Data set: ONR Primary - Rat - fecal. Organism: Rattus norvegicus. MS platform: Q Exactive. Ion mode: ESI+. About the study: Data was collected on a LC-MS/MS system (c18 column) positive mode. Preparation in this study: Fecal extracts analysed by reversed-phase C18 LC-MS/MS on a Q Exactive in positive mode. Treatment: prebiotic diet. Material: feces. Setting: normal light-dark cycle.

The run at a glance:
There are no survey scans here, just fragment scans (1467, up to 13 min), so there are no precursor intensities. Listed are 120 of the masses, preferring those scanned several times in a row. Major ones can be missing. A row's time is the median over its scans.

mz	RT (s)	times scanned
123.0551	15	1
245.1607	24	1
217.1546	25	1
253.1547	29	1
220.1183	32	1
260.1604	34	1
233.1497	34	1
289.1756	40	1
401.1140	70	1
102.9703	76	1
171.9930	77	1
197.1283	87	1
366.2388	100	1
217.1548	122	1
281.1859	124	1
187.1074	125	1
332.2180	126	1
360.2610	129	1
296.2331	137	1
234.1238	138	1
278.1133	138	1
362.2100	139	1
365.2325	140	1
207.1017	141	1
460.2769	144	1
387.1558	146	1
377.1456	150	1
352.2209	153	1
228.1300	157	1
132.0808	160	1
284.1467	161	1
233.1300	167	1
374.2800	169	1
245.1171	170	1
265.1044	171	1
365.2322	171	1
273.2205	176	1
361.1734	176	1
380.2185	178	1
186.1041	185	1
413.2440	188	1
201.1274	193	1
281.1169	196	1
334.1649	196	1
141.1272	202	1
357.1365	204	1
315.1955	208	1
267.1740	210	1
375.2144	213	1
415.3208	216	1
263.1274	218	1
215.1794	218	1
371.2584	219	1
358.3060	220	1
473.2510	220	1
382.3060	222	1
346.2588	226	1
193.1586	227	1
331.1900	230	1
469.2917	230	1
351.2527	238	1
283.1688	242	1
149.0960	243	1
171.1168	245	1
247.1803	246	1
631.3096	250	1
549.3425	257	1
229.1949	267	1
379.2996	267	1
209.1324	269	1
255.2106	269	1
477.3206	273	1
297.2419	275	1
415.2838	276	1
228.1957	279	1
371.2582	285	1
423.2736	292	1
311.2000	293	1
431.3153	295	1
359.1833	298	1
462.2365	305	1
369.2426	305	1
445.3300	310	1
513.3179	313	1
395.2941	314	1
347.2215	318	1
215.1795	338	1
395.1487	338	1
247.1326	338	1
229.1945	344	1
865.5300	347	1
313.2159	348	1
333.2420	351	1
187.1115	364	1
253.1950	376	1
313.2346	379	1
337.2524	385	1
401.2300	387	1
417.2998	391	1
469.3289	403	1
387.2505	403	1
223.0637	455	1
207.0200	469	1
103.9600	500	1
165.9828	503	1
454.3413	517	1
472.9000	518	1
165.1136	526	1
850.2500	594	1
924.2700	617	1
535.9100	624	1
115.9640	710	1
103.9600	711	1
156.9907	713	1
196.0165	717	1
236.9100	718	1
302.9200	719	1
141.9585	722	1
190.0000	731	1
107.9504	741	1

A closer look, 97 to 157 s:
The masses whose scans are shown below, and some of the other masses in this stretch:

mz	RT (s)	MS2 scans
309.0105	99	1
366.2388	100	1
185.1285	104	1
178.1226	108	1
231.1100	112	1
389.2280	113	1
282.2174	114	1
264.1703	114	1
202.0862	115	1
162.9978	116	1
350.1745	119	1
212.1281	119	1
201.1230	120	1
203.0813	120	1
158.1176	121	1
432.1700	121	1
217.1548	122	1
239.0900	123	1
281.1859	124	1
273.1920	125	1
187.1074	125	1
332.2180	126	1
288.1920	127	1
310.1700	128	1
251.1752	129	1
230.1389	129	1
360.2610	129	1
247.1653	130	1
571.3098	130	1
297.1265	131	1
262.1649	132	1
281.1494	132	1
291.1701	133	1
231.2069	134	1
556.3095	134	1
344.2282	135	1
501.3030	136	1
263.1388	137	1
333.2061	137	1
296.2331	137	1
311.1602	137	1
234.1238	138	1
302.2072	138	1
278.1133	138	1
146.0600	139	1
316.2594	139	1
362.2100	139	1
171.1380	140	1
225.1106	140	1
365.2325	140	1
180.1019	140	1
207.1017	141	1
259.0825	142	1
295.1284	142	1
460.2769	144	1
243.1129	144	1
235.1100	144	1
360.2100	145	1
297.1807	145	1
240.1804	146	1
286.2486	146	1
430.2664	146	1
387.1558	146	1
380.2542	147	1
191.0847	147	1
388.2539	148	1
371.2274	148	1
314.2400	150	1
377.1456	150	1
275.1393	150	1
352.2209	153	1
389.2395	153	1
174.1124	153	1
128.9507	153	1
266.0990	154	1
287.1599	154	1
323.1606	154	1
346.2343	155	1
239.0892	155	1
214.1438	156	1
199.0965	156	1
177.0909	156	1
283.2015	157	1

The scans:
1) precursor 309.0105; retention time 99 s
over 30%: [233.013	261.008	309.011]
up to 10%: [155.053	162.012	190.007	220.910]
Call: Losses from the precursor: CH4S to 261.008. Candidate ion formulas, none certain: C11H9N4O3S2+ 0.58. If right, neutral C11H8N4O3S2, [M+H]+. If C11H9N4O3S2+: assigned product ions: 233.013 C9H5N4O2S+, 162.012 C7H4N3S+.

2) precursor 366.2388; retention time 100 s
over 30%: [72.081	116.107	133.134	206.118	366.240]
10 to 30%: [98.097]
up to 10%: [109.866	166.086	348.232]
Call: Ion C19H32N3O4+, likely [M+H]+ of C19H31N3O4; structure open. (p = 0.78).
Assigned peaks:
- 72.081 C4H10N+
- 98.097 C6H12N+
- 116.107 C6H14NO+
- 133.134 C6H17N2O+
- 166.086 C9H12NO2+
- 206.118 C12H16NO2+ (C7H16N2O2 lost)
- 366.240 precursor

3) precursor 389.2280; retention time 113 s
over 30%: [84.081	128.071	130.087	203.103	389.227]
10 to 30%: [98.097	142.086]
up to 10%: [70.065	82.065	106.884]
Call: Ion C18H33N2O7+, likely [M+H]+ of C18H32N2O7; structure open. (p = 0.93). Class: Carboxylic acids and derivatives.
Assigned peaks:
- 70.065 C4H8N+
- 82.065 C5H8N+
- 84.081 C5H10N+
- 98.097 C6H12N+
- 128.071 C6H10NO2+
- 130.087 C6H12NO2+
- 142.086 C7H12NO2+
- 203.103 C8H15N2O4+ (C10H18O3 lost)
- 389.227 precursor

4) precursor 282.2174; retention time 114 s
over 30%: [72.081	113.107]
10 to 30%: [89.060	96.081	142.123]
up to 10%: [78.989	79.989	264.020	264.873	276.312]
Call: Ion C15H28N3O2+, likely [M+H]+ of C15H27N3O2; structure open. (p = 0.71).
Assigned peaks:
- 72.081 C4H10N+
- 96.081 C6H10N+ (C9H18N2O2 lost)
- 113.107 C6H13N2+ (C9H15NO2 lost)
- 142.123 C8H16NO+ (C7H12N2O lost)

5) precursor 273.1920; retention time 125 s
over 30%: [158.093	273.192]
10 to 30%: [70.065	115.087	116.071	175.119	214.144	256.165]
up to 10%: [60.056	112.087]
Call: Arg-C6:0, C12H24N4O3, [M+H]+, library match (level 2). SMILES CCCCCC(=O)NC(CCCNC(=N)N)C(=O)O.
Assigned peaks:
- 70.065 C4H8N+
- 112.087 C5H10N3+ (C7H15NO3 lost)
- 115.087 C5H11N2O+ (C7H14N2O2 lost)
- 116.071 C5H10NO2+ (C7H15N3O lost)
- 158.093 C6H12N3O2+ from *C(CCCNC(=N)N)C(=O)O
- 175.119 C6H15N4O2+ from *NC(CCCNC(=N)N)C(=O)O
- 214.144 C11H20NO3+ from *CCCC(NC(=O)CCCCC)C(=O)O
- 256.165 C12H22N3O3+ (NH3 lost)
- 273.192 precursor

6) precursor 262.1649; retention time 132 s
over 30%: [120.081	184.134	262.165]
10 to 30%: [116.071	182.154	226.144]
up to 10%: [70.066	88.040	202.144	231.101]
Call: Ion C12H24NO5+, likely [M+H]+ of C12H23NO5; structure open. (p = 0.98).
Assigned peaks:
- 70.066 C4H8N+ (C8H16O5 lost)
- 88.040 C3H6NO2+ (C9H18O3 lost)
- 116.071 C5H10NO2+ (C7H14O3 lost)
- 120.081 C8H10N+
- 182.154 C11H20NO+ (CH4O4 lost)
- 184.134 C10H18NO2+ (C2H6O3 lost)
- 202.144 C10H20NO3+ (C2H4O2 lost)
- 226.144 C12H20NO3+ (2 H2O lost)
- 262.165 precursor

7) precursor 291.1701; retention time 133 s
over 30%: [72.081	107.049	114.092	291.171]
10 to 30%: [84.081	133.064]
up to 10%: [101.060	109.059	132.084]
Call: Ion formula C16H23N2O3+; adduct and structure open. (p = 0.96).
Candidates for C16H22N2O3 [M+H]+, with the chance of each:
- CC(=O)NC(C(=O)NC1c2ccccc2CC1O)C(C)C: 0.26
- not listed: 0.74
Assigned peaks:
- 72.081 C4H10N+
- 84.081 C5H10N+
- 101.060 C5H9O2+ (C11H14N2O lost)
- 107.049 C7H7O+ (C9H16N2O2 lost)
- 114.092 C6H12NO+ (C10H11NO2 lost)
- 133.064 C9H9O+ (C7H14N2O2 lost)
- 291.171 precursor

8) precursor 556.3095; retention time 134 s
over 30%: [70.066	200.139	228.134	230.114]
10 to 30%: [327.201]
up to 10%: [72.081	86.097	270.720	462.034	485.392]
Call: Ion C24H42N7O8+, likely [M+H]+ of C24H41N7O8; structure open. (p = 0.94).
Candidates for C24H41N7O8 [M+H]+, with the chance of each:
- CCC(C)C(NC(=O)C(N)CC(N)=O)C(=O)NC(C(=O)N1CCCC1C(=O)NC(CC(N)=O)C(=O)O)C(C)C (in silico): 0.12
- CC(C)CC(NC(=O)C(N)CC(N)=O)C(=O)NC(C(=O)N1CCCC1C(=O)NC(CC(N)=O)C(=O)O)C(C)C (in silico): 0.03
- not listed: 0.85
Assigned peaks:
- 70.066 C4H8N+
- 72.081 C4H10N+
- 86.097 C5H12N+
- 200.139 C9H18N3O2+
- 228.134 C10H18N3O3+
- 230.114 C9H16N3O4+
- 327.201 C14H31O8+

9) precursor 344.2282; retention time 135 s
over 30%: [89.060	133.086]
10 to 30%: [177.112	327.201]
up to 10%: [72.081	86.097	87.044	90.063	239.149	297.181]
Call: heptaethylene glycol, OCCOCCOCCOCCOCCOCCOCCO; C14H30O8, [M+NH4]+. No standard was run. (p = 0.96). Class: Organooxygen compounds.
Candidates for C14H30O8 [M+NH4]+, with the chance of each:
- heptaethylene glycol, OCCOCCOCCOCCOCCOCCOCCO: 0.96
- not listed: 0.04
Assigned peaks:
- 89.060 C4H9O2+ from *CCOCCO
- 133.086 C6H13O3+ from *CCOCCOCCO
- 177.112 C8H17O4+ from *CCOCCOCCOCCO
- 327.201 C14H31O8+ (NH3 lost)

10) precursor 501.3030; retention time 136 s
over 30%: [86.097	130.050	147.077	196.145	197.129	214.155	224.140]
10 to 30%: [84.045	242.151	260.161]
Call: Ion C22H41N6O7+, likely [M+H]+ of C22H40N6O7; structure open. (p = 0.98). Class: Polypeptides.
Candidates for C22H40N6O7 [M+H]+, with the chance of each:
- CC(C)CC(NC(=O)C(N)CCC(N)=O)C(=O)NC(CC(C)C)C(=O)NC(CCC(N)=O)C(=O)O (in silico): 0.11
- CCC(C)C(NC(=O)C(N)CCC(N)=O)C(=O)NC(CC(C)C)C(=O)NC(CCC(N)=O)C(=O)O (in silico): 0.04
- not listed: 0.85
Assigned peaks:
- 84.045 C4H6NO+
- 86.097 C5H12N+
- 130.050 C5H8NO3+
- 147.077 C5H11N2O3+
- 196.145 C10H18N3O+
- 197.129 C10H17N2O2+
- 214.155 C10H20N3O2+
- 224.140 C11H18N3O2+
- 242.151 C11H20N3O3+
- 260.161 C11H22N3O4+

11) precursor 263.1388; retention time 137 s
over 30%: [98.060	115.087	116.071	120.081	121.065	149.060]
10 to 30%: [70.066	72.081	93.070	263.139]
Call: Best ion formula, uncertain: C14H19N2O3+. (p = 0.73). Class: Carboxylic acids and derivatives.
Assigned peaks:
- 70.066 C4H8N+ (C10H11NO3 lost)
- 72.081 C4H10N+ (C10H9NO3 lost)
- 93.070 C7H9+ (C7H10N2O3 lost)
- 98.060 C5H8NO+ (C9H11NO2 lost)
- 115.087 C5H11N2O+ (C9H8O2 lost)
- 116.071 C5H10NO2+ (C9H9NO lost)
- 120.081 C8H10N+ (C6H9NO3 lost)
- 121.065 C8H9O+ (C6H10N2O2 lost)
- 149.060 C9H9O2+ (C5H10N2O lost)
- 263.139 precursor

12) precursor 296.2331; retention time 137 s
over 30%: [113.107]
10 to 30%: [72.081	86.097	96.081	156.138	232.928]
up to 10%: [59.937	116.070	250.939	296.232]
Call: Best ion formula, uncertain: C16H30N3O2+. (p = 0.79).
Candidates for C16H29N3O2 [M+H]+, with the chance of each:
- CC(C)CC(=O)NC(C(=O)N1CC2CNCC2C1)C(C)C: 0.09
- CN1CCN(CCC(=O)OC2CC3CCC(C2)N3C)CC1: 0.04
- not listed: 0.87
Assigned peaks:
- 72.081 C4H10N+
- 86.097 C5H12N+
- 96.081 C6H10N+
- 113.107 C6H13N2+ (C10H17NO2 lost)
- 156.138 C9H18NO+ (C7H12N2O lost)
- 296.232 precursor

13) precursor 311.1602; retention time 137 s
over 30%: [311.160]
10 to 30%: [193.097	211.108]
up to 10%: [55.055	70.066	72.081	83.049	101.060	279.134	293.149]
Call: Best ion formula, uncertain: C15H23N2O5+. (p = 0.68).
Candidates for C15H22N2O5 [M+H]+, with the chance of each:
- 5-[[3-(4-carboxybutoxy)-2-pyridinyl]amino]pentanoic acid, O=C(O)CCCCNc1ncccc1OCCCCC(=O)O: 0.31
- O=C(O)CCCCN(CCCCC(=O)O)c1ncccc1O (in silico): 0.03
- not listed: 0.66
Assigned peaks:
- 55.055 C4H7+
- 70.066 C4H8N+
- 72.081 C4H10N+
- 83.049 C5H7O+
- 101.060 C5H9O2+
- 193.097 C10H13N2O2+ (C5H10O3 lost)
- 211.108 C10H15N2O3+ (C5H8O2 lost)
- 279.134 C14H19N2O4+ (CH4O lost)
- 293.149 C15H21N2O4+ (H2O lost)
- 311.160 precursor

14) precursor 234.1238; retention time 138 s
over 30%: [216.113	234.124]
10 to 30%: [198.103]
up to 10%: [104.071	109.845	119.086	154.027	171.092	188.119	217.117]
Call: Best ion formula, uncertain: C12H16N3O2+. (p = 0.62).
Assigned peaks:
- 198.103 C12H12N3+ (2 H2O lost)
- 216.113 C12H14N3O+ (H2O lost)
- 234.124 precursor

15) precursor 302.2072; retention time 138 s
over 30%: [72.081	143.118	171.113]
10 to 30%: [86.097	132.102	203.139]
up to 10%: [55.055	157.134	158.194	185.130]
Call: Ion C14H28N3O4+, likely [M+H]+ of C14H27N3O4; structure open. (p = 0.97).
Candidates for C14H27N3O4 [M+H]+, with the chance of each:
- Ala-Val-Ile, CCC(C)C(NC(=O)C(NC(=O)C(C)N)C(C)C)C(=O)O: 0.17
- Ala-Val-Leu, CC(C)CC(NC(=O)C(NC(=O)C(C)N)C(C)C)C(=O)O: 0.12
- not listed: 0.71
Assigned peaks:
- 72.081 C4H10N+
- 86.097 C5H12N+
- 132.102 C6H14NO2+ (C8H14N2O2 lost)
- 143.118 C7H15N2O+ (C7H13NO3 lost)
- 171.113 C8H15N2O2+ (C6H13NO2 lost)
- 203.139 C9H19N2O3+ (C5H9NO lost)

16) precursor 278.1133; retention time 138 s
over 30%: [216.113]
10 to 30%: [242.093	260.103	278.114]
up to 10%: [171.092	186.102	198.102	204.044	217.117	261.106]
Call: Ion C13H16N3O4+, likely [M+H]+ of C13H15N3O4; structure open. (p = 0.72).
Assigned peaks:
- 198.102 C12H12N3+ (CH4O4 lost)
- 216.113 C12H14N3O+ (CH2O3 lost)
- 242.093 C13H12N3O2+ (2 H2O lost)
- 260.103 C13H14N3O3+ (H2O lost)
- 278.114 precursor

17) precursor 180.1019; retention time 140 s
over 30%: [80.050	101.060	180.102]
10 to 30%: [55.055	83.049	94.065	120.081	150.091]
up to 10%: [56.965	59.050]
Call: Ion formula C10H14NO2+; adduct and structure open. May be an in-source fragment. (p = 1.00).
Assigned peaks:
- 55.055 C4H7+ (C6H7NO2 lost)
- 59.050 C3H7O+ (C7H7NO lost)
- 80.050 C5H6N+ (C5H8O2 lost)
- 83.049 C5H7O+ (C5H7NO lost)
- 94.065 C6H8N+ (C4H6O2 lost)
- 101.060 C5H9O2+ (C5H5N lost)
- 120.081 C8H10N+ (C2H4O2 lost)
- 150.091 C9H12NO+ (CH2O lost)
- 180.102 precursor

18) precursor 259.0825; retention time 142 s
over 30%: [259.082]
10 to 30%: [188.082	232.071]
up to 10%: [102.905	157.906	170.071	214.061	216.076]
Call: Ion C12H11N4O3+, likely [M+H]+ of C12H10N4O3; structure open. (p = 0.98). Class: Pteridines and derivatives.
Candidates for C12H10N4O3 [M+H]+, with the chance of each:
- 8-methoxy-7-methyl-1H-benzo[g]pteridine-2,4-dione, COc1cc2nc3[nH]c(=O)[nH]c(=O)c3nc2cc1C: 0.10
- 11-hydroxylumichrome, Cc1cc2nc3[nH]c(=O)[nH]c(=O)c3nc2cc1CO: 0.07
- not listed: 0.83
Assigned peaks:
- 170.071 C10H8N3+ (C2H3NO3 lost)
- 188.082 C10H10N3O+ (C2HNO2 lost)
- 214.061 C11H8N3O2+ (CH3NO lost)
- 216.076 C11H10N3O2+ (HNCO lost)
- 232.071 C11H10N3O3+ (HCN lost)
- 259.082 precursor

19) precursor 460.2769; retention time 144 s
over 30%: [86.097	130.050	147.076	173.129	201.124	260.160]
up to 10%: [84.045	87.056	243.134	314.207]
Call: Ion C20H38N5O7+, likely [M+H]+ of C20H37N5O7; structure open. (p = 1.00).
Assigned peaks:
- 84.045 C4H6NO+
- 86.097 C5H12N+
- 130.050 C5H8NO3+
- 147.076 C5H11N2O3+
- 173.129 C8H17N2O2+
- 201.124 C9H17N2O3+
- 260.160 C11H22N3O4+

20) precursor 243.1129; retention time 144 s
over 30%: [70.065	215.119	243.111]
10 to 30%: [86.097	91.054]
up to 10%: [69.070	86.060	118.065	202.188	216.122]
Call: Ion formula C14H15N2O2+; adduct and structure open. (p = 1.00).
Assigned peaks:
- 69.070 C5H9+ (C9H6N2O2 lost)
- 70.065 C4H8N+ (C10H7NO2 lost)
- 86.060 C4H8NO+ (C10H7NO lost)
- 91.054 C7H7+ (C7H8N2O2 lost)
- 118.065 C8H8N+ (C6H7NO2 lost)
- 215.119 C13H15N2O+ (CO lost)
- 243.111 precursor

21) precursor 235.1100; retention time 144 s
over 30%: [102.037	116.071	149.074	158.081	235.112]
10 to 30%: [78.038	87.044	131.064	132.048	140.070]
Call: Ion C9H19N2O3S+, likely [M+H]+ of C9H18N2O3S; structure open. (p = 0.95).
Candidates for C9H18N2O3S [M+H]+, with the chance of each:
- CC(O)CC(=O)NCCC(=O)NCCS (in silico): 0.13
- not listed: 0.87
Assigned peaks:
- 78.038 C2H8NS+ (C7H11NO3 lost)
- 87.044 C4H7O2+ (C5H12N2OS lost)
- 102.037 C4H8NS+ (C5H11NO3 lost)
- 116.071 C5H10NO2+ (C4H9NOS lost)
- 131.064 C5H11N2S+ (C4H8O3 lost)
- 132.048 C5H10NOS+ (C4H9NO2 lost)
- 140.070 C7H10NO2+
- 149.074 C5H13N2OS+ (C4H6O2 lost)
- 158.081 C7H12NO3+ (C2H7NS lost)
- 235.112 precursor

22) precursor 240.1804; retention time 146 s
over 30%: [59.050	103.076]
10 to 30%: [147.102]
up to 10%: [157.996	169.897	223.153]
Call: Tetraglyme, COCCOCCOCCOCCOC; C10H22O5, [M+NH4]+. No standard was run. (p = 0.99). Class: Organooxygen compounds.
Candidates for C10H22O5 [M+NH4]+, with the chance of each:
- Tetraglyme, COCCOCCOCCOCCOC: 0.99
- not listed: 0.01
Assigned peaks:
- 59.050 C3H7O+
- 103.076 C5H11O2+ from *CCOCCOC
- 147.102 C7H15O3+ from *CCOCCOCCOC

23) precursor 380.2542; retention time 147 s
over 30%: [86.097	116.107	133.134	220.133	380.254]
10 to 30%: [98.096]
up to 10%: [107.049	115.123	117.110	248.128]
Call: Best ion formula, uncertain: C20H34N3O4+. (p = 0.65).
Assigned peaks:
- 86.097 C5H12N+
- 98.096 C6H12N+
- 115.123 C6H15N2+
- 116.107 C6H14NO+
- 133.134 C6H17N2O+
- 220.133 C13H18NO2+ (C7H16N2O2 lost)
- 248.128 C14H18NO3+ (C6H16N2O lost)
- 380.254 precursor

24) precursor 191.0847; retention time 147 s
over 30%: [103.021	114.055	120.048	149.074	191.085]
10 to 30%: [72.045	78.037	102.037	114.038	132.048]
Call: Ion formula C7H15N2O2S+; adduct and structure open. (p = 1.00). Class: Carboxylic acids and derivatives.
Assigned peaks:
- 72.045 C3H6NO+ (C4H9NOS lost)
- 78.037 C2H8NS+ (C5H7NO2 lost)
- 102.037 C4H8NS+ (C3H7NO2 lost)
- 103.021 C4H7OS+ (C3H8N2O lost)
- 114.038 C5H8NS+ (C2H7NO2 lost)
- 114.055 C5H8NO2+ (C2H7NS lost)
- 120.048 C4H10NOS+ (C3H5NO lost)
- 132.048 C5H10NOS+ (C2H5NO lost)
- 149.074 C5H13N2OS+ (C2H2O lost)
- 191.085 precursor

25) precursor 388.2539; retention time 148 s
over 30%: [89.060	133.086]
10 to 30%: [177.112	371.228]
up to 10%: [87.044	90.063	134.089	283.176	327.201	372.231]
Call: Octaethylene glycol, OCCOCCOCCOCCOCCOCCOCCOCCO; C16H34O9, [M+NH4]+. No standard was run. (p = 0.90). Class: Organooxygen compounds.
Candidates for C16H34O9 [M+NH4]+, with the chance of each:
- Octaethylene glycol, OCCOCCOCCOCCOCCOCCOCCOCCO: 0.90
- not listed: 0.10
Assigned peaks:
- 89.060 C4H9O2+ from *CCOCCO
- 133.086 C6H13O3+ from *CCOCCOCCO
- 177.112 C8H17O4+ from *CCOCCOCCOCCO
- 371.228 C16H35O9+ (NH3 lost)

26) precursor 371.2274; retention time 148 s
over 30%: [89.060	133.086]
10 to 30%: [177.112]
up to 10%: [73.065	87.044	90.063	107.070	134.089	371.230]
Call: Comes out with scan 25, and the two masses fit one molecule, C16H34O9, as [M+NH4]+ there and [M+H]+ here. Octaethylene glycol, OCCOCCOCCOCCOCCOCCOCCOCCO; C16H34O9, [M+H]+. No standard was run. (p = 0.92). Class: Organooxygen compounds.
Candidates for C16H34O9 [M+H]+, with the chance of each:
- Octaethylene glycol, OCCOCCOCCOCCOCCOCCOCCOCCO: 0.92
- not listed: 0.08
Assigned peaks:
- 89.060 C4H9O2+ from *CCOCCO
- 133.086 C6H13O3+ from *CCOCCOCCO
- 177.112 C8H17O4+ from *CCOCCOCCOCCO
- 371.230 precursor

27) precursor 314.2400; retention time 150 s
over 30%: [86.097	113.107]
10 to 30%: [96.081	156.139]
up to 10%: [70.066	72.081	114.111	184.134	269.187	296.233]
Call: Low-mass fragments fit 113.107 C6H13N2+, 96.081 C6H10N+, 86.097 C5H12N+, 70.066 C4H8N+.

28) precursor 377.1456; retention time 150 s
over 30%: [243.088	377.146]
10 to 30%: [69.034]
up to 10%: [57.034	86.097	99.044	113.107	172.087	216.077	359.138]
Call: Neutral formula C17H20N4O6 ([M+H]+); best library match Riboflavin, SMILES Cc1cc2nc3c(O)nc(=O)nc-3n(CC(O)C(O)C(O)CO)c2cc1C. (Pteridines and derivatives).
Assigned peaks:
- 57.034 C3H5O+
- 69.034 C4H5O+
- 99.044 C5H7O2+
- 172.087 C10H10N3+
- 216.077 C11H10N3O2+ (C6H11NO4 lost)
- 243.088 C12H11N4O2+ from *n1c2nc(=O)nc(O)c-2nc2cc(C)c(C)cc21
- 377.146 precursor

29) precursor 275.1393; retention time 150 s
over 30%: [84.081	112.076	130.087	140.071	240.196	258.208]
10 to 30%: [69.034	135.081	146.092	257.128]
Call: Ion C15H19N2O3+, likely [M+H]+ of C15H18N2O3; structure open. (p = 0.92).
Candidates for C15H18N2O3 [M+H]+, with the chance of each:
- O=C(O)CCCCNCC(=O)c1c[nH]c2ccccc12 (in silico): 0.10
- not listed: 0.90
Assigned peaks:
- 69.034 C4H5O+
- 84.081 C5H10N+ (C10H9NO3 lost)
- 112.076 C6H10NO+ (C9H9NO2 lost)
- 130.087 C6H12NO2+ (C9H7NO lost)
- 135.081 C9H11O+ (C6H8N2O2 lost)
- 140.071 C7H10NO2+ (C8H9NO lost)
- 257.128 C15H17N2O2+ (H2O lost)

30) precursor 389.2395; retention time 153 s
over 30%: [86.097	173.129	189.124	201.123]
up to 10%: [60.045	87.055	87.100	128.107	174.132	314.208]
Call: Ion C17H33N4O6+, likely [M+H]+ of C17H32N4O6; structure open. (p = 0.98). Class: Polypeptides.
Candidates for C17H32N4O6 [M+H]+, with the chance of each:
- CC(C)CC(NC(=O)C(N)CO)C(=O)NC(CC(C)C)C(=O)NCC(=O)O (in silico): 0.12
- CCC(C)C(NC(=O)C(N)CO)C(=O)NC(CC(C)C)C(=O)NCC(=O)O (in silico): 0.03
- not listed: 0.85
Assigned peaks:
- 86.097 C5H12N+
- 87.055 C3H7N2O+
- 173.129 C8H17N2O2+
- 189.124 C8H17N2O3+
- 201.123 C9H17N2O3+ (C8H16N2O3 lost)

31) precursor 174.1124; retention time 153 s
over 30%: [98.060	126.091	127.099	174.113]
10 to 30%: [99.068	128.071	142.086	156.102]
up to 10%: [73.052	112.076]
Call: Ion C8H16NO3+, likely [M+H]+ of C8H15NO3; structure open. (p = 0.81).
Assigned peaks:
- 98.060 C5H8NO+ (C3H8O2 lost)
- 112.076 C6H10NO+ (C2H6O2 lost)
- 126.091 C7H12NO+ (CH4O2 lost)
- 128.071 C6H10NO2+ (C2H6O lost)
- 142.086 C7H12NO2+ (CH4O lost)
- 156.102 C8H14NO2+ (H2O lost)
- 174.113 precursor

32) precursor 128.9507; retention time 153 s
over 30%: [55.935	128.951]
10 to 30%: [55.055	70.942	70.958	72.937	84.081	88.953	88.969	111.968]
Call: Probably not a sample metabolite as such: iron adduct ion, FeC2H3NO2+. (p = 0.97)

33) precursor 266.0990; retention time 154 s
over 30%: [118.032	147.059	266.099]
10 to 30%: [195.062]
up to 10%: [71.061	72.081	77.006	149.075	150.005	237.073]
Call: Ion C9H20N3O2S2+, likely [M+H]+ of C9H19N3O2S2; structure open. (p = 0.95). Class: Carboxylic acids and derivatives.
Candidates for C9H19N3O2S2 [M+H]+, with the chance of each:
- CC(=O)NCCSSCCNC(=O)CCN (in silico): 0.21
- not listed: 0.79
Assigned peaks:
- 71.061 C3H7N2+ (C6H13NO2S2 lost)
- 77.006 C2H5OS+ (C7H15N3OS lost)
- 118.032 C4H8NOS+ (C5H12N2OS lost)
- 147.059 C5H11N2OS+ (C4H9NOS lost)
- 150.005 C4H8NOS2+ (C5H12N2O lost)
- 195.062 C6H15N2OS2+ (C3H5NO lost)
- 237.073 C8H17N2O2S2+ (CH3N lost)
- 266.099 precursor

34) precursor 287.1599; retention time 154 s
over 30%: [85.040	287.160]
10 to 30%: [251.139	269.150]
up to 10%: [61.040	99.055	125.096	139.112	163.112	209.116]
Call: Ion C13H23N2O5+, likely [M+H]+ of C13H22N2O5; structure open. (p = 0.82).
Candidates for C13H22N2O5 [M+H]+, with the chance of each:
- O=C(O)CCCCCCCC(C(=O)O)C1CNC(=O)N1 (in silico): 0.13
- not listed: 0.87
Assigned peaks:
- 85.040 C3H5N2O+
- 139.112 C9H15O+ (C4H8N2O4 lost)
- 163.112 C11H15O+ (C2H8N2O4 lost)
- 251.139 C13H19N2O3+ (2 H2O lost)
- 269.150 C13H21N2O4+ (H2O lost)
- 287.160 precursor

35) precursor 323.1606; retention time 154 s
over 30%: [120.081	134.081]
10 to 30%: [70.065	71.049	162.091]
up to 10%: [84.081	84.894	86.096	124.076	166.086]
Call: Best ion formula, uncertain: C16H23N2O5+. (p = 0.66). Class: Carboxylic acids and derivatives.
Assigned peaks:
- 70.065 C4H8N+
- 71.049 C4H7O+
- 84.081 C5H10N+
- 86.096 C5H12N+
- 120.081 C8H10N+
- 124.076 C7H10NO+ (C9H13NO4 lost)
- 134.081 C5H12NO3+ (C11H11NO2 lost)
- 162.091 C10H12NO+ (C6H11NO4 lost)
- 166.086 C9H12NO2+ (C7H11NO3 lost)

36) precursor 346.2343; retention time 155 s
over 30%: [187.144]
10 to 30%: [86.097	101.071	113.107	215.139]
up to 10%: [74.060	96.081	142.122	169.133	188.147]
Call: Ion C16H32N3O5+, likely [M+H]+ of C16H31N3O5; structure open. (p = 0.96). Class: Polypeptides.
Assigned peaks:
- 74.060 C3H8NO+
- 86.097 C5H12N+
- 101.071 C4H9N2O+
- 113.107 C6H13N2+
- 142.122 C8H16NO+
- 187.144 C9H19N2O2+ (C7H13NO3 lost)
- 215.139 C10H19N2O3+ (C6H13NO2 lost)

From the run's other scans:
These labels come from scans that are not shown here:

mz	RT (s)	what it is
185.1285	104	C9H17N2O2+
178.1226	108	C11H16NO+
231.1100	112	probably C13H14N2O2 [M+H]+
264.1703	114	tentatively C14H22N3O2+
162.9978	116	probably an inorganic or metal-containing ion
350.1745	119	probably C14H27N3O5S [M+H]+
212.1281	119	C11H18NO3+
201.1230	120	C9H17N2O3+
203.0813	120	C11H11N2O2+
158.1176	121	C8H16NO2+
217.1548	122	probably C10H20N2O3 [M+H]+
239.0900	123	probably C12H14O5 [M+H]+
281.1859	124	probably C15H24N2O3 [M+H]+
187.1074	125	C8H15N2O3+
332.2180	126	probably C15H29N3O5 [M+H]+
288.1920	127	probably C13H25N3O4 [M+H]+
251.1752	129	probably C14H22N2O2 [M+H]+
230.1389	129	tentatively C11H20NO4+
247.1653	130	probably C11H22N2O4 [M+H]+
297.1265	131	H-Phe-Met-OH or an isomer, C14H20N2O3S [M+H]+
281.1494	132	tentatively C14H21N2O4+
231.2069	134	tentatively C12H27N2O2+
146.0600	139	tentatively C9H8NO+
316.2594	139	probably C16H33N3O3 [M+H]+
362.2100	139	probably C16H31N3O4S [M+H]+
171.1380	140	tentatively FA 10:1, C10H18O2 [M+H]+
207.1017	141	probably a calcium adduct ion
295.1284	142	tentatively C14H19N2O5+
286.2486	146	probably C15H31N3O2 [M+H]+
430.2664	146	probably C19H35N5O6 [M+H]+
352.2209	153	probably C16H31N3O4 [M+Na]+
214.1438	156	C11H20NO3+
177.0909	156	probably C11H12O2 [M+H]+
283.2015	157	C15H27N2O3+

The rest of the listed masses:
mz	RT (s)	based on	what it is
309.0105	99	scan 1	unlabelled
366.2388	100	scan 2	probably C19H31N3O4 [M+H]+
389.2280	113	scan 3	probably C18H32N2O7 [M+H]+
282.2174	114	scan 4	probably C15H27N3O2 [M+H]+
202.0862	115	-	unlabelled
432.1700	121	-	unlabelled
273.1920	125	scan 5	putatively Arg-C6:0, C12H24N4O3 [M+H]+
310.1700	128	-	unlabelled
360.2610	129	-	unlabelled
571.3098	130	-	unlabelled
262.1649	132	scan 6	probably C12H23NO5 [M+H]+
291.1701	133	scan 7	C16H23N2O3+
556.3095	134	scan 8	probably C24H41N7O8 [M+H]+
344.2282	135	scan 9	heptaethylene glycol, C14H30O8 [M+NH4]+, usually a lab contaminant
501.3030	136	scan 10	probably C22H40N6O7 [M+H]+
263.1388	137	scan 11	tentatively C14H19N2O3+
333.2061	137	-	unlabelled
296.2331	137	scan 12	tentatively C16H30N3O2+
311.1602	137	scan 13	tentatively C15H23N2O5+
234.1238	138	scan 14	tentatively C12H16N3O2+
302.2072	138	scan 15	probably C14H27N3O4 [M+H]+
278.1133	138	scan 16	probably C13H15N3O4 [M+H]+
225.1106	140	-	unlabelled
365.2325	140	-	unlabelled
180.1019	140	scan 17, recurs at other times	C10H14NO2+ (perhaps background, or a peak's tail)
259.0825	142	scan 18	probably C12H10N4O3 [M+H]+
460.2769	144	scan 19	probably C20H37N5O7 [M+H]+
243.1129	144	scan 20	C14H15N2O2+
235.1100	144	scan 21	probably C9H18N2O3S [M+H]+
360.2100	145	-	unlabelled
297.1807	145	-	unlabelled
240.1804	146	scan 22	Tetraglyme, C10H22O5 [M+NH4]+, usually a lab contaminant
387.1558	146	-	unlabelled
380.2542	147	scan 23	tentatively C20H34N3O4+
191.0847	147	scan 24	C7H15N2O2S+
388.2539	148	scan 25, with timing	probably [M+NH4]+ of the molecule that gives 371.2274 (Octaethylene glycol), usually a lab contaminant
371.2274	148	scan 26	Octaethylene glycol, C16H34O9 [M+H]+, usually a lab contaminant
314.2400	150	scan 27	unlabelled
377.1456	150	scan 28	putatively Riboflavin, C17H20N4O6 [M+H]+
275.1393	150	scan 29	probably C15H18N2O3 [M+H]+
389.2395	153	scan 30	probably C17H32N4O6 [M+H]+
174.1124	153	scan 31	probably C8H15NO3 [M+H]+
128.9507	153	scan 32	probably an iron adduct ion
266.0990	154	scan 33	probably C9H19N3O2S2 [M+H]+
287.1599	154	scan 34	probably C13H22N2O5 [M+H]+
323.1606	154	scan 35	tentatively C16H23N2O5+
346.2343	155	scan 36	probably C16H31N3O5 [M+H]+
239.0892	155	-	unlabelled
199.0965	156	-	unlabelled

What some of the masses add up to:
- At 148 s, 2 masses probably come from one molecule, Octaethylene glycol (C16H34O9), usually a lab contaminant: 371.2274 [M+H]+ and 388.2539 [M+NH4]+.